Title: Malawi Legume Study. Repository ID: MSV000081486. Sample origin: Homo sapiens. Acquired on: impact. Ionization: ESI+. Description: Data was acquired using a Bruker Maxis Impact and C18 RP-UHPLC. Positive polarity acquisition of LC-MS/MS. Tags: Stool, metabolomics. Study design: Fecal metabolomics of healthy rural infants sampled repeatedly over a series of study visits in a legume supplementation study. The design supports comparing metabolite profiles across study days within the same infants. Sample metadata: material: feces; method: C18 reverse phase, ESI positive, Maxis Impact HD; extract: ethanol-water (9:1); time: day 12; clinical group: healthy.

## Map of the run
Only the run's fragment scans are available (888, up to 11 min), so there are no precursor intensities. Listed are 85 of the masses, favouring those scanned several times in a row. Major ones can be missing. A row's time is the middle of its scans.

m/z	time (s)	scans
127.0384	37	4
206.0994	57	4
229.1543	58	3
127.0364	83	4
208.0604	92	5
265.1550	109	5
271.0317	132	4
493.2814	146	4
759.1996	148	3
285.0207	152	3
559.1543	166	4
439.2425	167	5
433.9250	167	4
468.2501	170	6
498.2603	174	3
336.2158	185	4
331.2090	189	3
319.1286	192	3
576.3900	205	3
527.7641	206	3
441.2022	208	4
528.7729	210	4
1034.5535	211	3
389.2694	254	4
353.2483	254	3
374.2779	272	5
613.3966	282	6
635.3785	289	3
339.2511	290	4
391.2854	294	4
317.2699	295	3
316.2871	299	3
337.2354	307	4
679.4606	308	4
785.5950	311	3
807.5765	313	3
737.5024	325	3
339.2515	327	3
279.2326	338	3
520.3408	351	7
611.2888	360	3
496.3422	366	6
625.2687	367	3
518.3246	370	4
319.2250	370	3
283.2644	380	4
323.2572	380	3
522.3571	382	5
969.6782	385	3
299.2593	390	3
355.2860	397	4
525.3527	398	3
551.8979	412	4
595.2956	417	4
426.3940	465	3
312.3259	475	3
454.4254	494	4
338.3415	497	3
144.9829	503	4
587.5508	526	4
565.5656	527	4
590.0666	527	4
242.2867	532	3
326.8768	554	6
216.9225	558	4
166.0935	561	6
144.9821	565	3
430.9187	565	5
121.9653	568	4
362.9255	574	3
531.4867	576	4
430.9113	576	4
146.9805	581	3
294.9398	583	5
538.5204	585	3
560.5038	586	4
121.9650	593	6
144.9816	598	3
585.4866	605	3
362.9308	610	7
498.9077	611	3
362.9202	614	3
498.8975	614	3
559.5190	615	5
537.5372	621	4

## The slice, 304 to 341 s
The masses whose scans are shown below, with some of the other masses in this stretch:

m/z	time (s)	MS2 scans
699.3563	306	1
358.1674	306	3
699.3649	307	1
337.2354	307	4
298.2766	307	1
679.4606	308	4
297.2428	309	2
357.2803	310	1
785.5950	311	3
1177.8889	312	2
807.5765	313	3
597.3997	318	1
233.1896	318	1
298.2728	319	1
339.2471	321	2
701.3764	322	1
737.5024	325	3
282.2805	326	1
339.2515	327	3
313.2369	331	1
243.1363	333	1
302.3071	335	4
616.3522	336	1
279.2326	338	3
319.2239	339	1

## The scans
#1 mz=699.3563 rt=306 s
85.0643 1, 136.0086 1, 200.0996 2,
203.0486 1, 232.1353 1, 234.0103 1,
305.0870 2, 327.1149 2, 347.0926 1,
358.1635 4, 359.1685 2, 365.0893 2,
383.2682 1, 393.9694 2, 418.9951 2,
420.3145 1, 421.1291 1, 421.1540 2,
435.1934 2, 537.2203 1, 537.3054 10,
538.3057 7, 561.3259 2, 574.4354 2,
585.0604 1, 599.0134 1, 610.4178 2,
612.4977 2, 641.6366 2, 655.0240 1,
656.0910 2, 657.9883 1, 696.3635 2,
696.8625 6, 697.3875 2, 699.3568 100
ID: Best ion formula, uncertain: C33H56NaO14+.

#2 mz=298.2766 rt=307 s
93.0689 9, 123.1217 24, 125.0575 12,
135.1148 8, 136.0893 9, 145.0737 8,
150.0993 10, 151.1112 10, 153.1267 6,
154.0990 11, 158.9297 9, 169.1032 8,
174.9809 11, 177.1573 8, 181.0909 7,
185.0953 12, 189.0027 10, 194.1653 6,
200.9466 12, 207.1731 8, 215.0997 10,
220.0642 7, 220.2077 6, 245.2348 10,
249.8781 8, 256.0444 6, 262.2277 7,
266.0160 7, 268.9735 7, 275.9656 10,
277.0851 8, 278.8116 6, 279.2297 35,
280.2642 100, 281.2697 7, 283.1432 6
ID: Ion formula C18H36NO2+; adduct and structure open. This scan alone may not settle the call.

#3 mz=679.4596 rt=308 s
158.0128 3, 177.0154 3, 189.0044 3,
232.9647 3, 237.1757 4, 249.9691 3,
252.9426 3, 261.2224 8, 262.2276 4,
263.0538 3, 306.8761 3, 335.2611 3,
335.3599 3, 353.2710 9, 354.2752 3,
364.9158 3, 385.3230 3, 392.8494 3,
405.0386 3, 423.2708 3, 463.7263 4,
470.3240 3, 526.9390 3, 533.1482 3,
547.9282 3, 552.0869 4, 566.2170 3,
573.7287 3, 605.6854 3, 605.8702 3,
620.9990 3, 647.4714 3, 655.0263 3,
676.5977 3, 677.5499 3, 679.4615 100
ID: Best ion formula, uncertain: C33H68NaO12+. This ion alone may not settle the call.

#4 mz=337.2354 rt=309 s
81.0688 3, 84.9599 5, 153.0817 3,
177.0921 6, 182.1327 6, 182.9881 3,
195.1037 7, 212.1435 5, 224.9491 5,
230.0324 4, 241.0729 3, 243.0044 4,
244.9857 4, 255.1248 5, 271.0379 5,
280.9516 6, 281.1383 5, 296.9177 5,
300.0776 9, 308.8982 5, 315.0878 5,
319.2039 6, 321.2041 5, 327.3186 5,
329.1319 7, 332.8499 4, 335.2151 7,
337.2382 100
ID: Best ion formula, uncertain: C20H33O4+. This scan alone may not settle the call.

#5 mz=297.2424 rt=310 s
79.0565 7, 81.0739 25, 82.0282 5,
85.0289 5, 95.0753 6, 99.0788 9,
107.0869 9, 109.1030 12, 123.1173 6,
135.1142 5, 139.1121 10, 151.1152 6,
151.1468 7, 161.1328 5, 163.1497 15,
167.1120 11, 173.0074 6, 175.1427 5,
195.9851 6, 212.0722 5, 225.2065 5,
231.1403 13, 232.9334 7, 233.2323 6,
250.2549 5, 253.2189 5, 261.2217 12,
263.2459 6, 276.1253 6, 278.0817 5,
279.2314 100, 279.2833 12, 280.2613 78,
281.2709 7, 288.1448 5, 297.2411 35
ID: Ion formula C18H33O3+; adduct and structure open.

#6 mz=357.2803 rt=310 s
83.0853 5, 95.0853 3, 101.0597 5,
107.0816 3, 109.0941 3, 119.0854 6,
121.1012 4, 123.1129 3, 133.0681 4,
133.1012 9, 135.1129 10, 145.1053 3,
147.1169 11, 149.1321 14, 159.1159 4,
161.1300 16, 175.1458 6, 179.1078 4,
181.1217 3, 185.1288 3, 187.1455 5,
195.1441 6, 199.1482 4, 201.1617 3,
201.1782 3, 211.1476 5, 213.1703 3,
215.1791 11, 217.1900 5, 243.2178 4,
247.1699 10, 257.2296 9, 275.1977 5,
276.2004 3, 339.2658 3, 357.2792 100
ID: Ion formula C24H37O2+; adduct and structure open.

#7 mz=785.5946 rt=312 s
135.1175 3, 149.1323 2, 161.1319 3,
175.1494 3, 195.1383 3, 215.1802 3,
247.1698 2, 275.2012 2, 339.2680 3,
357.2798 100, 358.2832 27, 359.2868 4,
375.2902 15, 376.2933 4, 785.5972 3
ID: Ion formula C48H81O8+; adduct and structure open. Estimated probability 1.00.
Assigned peaks: m/z 357.2798 C24H37O2+ | m/z 375.2902 C24H39O3+ | m/z 785.5972 precursor

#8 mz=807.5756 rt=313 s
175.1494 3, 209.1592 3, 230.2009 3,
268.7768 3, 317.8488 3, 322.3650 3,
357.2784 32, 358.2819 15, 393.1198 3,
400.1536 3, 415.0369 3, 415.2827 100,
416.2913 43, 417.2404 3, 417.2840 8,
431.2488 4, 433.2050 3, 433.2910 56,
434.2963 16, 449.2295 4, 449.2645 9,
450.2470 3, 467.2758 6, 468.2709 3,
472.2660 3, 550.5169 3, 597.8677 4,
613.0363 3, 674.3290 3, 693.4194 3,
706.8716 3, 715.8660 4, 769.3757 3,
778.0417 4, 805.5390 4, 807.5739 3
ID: Ion formula C48H80NaO8+; adduct and structure open. Estimated probability 0.97.
Assigned peaks: m/z 449.2645 C27H38NaO4+ | m/z 807.5739 precursor

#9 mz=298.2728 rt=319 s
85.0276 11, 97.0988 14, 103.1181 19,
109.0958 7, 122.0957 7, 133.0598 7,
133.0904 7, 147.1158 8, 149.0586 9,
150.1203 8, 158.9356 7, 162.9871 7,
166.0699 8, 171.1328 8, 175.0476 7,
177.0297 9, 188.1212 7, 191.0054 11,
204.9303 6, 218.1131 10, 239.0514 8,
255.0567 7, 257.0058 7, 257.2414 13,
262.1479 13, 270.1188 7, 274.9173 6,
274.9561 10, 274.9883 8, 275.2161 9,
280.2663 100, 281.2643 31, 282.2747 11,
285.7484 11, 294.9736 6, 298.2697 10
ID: Best ion formula, uncertain: C18H36NO2+. Much of the strong signal is not assigned to this ion.

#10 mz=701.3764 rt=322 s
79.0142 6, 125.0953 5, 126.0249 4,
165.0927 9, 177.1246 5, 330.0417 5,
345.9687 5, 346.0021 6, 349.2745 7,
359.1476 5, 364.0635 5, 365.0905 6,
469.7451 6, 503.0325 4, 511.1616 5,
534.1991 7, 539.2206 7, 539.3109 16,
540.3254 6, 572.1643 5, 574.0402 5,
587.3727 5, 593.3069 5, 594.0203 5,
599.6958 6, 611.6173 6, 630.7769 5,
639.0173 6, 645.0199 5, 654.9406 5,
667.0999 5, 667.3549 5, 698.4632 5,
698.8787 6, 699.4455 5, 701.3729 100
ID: Best ion formula, uncertain: C33H58NaO14+. This scan alone may not settle the call.

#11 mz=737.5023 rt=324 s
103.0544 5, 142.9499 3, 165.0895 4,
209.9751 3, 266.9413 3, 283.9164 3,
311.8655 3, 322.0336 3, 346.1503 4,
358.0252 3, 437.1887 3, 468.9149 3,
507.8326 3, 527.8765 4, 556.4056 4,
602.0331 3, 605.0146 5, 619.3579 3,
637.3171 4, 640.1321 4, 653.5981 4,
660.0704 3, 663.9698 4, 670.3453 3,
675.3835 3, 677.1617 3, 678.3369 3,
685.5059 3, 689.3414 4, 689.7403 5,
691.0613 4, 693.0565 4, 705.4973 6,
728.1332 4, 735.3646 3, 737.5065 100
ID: Best ion formula, uncertain: C36H74NaO13+. This ion alone may not settle the call.

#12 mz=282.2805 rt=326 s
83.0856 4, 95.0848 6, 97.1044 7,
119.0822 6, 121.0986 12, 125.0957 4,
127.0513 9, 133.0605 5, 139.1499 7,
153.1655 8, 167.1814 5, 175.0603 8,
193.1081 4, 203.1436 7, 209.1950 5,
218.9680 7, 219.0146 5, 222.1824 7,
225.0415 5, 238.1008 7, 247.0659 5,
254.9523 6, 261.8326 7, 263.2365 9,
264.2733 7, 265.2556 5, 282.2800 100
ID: Best ion formula, uncertain: C18H36NO+.

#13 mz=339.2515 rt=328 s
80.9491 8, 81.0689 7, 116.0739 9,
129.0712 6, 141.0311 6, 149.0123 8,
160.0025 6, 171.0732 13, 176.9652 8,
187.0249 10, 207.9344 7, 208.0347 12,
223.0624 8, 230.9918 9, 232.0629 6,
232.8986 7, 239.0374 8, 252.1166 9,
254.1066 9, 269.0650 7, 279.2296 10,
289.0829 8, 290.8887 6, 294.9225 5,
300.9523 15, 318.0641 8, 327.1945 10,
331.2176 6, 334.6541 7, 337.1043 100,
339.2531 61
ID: Best ion formula, uncertain: C18H36NaO4+. This scan alone may not settle the call. Much of the strong signal is not assigned to this ion.

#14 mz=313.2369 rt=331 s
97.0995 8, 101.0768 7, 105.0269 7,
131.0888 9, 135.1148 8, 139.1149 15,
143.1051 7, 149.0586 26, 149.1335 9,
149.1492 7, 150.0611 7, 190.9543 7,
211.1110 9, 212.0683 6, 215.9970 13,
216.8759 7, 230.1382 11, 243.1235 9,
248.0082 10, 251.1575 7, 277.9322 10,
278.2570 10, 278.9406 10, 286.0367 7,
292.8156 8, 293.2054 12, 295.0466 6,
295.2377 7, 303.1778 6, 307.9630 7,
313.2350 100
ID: Best ion formula, uncertain: C18H33O4+.

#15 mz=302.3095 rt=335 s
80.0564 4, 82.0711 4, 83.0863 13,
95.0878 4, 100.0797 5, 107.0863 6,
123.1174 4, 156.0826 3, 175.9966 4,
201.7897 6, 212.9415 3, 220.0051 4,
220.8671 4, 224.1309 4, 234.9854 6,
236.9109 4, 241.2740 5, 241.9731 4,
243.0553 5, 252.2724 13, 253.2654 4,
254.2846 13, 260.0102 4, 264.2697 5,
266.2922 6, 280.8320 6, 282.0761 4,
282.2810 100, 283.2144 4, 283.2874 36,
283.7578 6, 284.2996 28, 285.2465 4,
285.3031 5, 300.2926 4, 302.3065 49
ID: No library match. Formula: undetermined. Losses from the precursor: H2O to 284.2996. By mass alone: 83.0863 C6H11+.

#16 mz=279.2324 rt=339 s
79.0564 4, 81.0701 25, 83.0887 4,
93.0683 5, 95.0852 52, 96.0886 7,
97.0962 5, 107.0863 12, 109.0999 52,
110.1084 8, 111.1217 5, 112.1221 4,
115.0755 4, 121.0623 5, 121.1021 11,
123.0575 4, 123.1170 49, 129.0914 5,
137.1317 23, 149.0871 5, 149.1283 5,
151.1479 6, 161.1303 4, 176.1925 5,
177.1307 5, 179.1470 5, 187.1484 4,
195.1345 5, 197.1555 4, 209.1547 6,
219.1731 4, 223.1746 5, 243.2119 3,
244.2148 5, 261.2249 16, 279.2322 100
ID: Ion formula C18H31O2+; adduct and structure open. Estimated probability 1.00.
Assigned peaks: m/z 81.0701 C6H9+ | m/z 95.0852 C7H11+ | m/z 107.0863 C8H11+ | m/z 115.0755 C6H11O2+ | m/z 121.1021 C9H13+ | m/z 123.1170 C9H15+ | m/z 129.0914 C7H13O2+ | m/z 137.1317 C10H17+ | m/z 151.1479 C11H19+ | m/z 209.1547 C13H21O2+ | m/z 219.1731 C15H23O+ | m/z 243.2119 C18H27+ | m/z 279.2322 precursor

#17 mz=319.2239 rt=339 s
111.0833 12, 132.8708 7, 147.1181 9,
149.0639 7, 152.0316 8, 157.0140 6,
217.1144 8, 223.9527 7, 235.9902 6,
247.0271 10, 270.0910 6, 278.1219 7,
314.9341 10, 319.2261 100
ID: Best ion formula, uncertain: C18H32NaO3+. This scan alone may not settle the call.

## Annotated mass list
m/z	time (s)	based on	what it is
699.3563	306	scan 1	tentatively C33H56NaO14+
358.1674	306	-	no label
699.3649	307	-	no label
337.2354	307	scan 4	tentatively C20H33O4+
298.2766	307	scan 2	probably C18H36NO2+
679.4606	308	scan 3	tentatively C33H68NaO12+
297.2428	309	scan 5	probably C18H33O3+
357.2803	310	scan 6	probably C24H37O2+
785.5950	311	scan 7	C48H81O8+
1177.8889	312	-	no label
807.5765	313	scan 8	C48H80NaO8+
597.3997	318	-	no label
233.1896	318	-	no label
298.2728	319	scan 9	tentatively C18H36NO2+ (the spectrum may be mixed)
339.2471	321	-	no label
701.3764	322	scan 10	tentatively C33H58NaO14+
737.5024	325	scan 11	tentatively C36H74NaO13+
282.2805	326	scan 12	tentatively C18H36NO+
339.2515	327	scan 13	tentatively C18H36NaO4+ (the spectrum may be mixed)
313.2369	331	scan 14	tentatively C18H33O4+
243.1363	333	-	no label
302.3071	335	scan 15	no label
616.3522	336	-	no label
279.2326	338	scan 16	C18H31O2+
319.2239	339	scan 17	tentatively C18H32NaO3+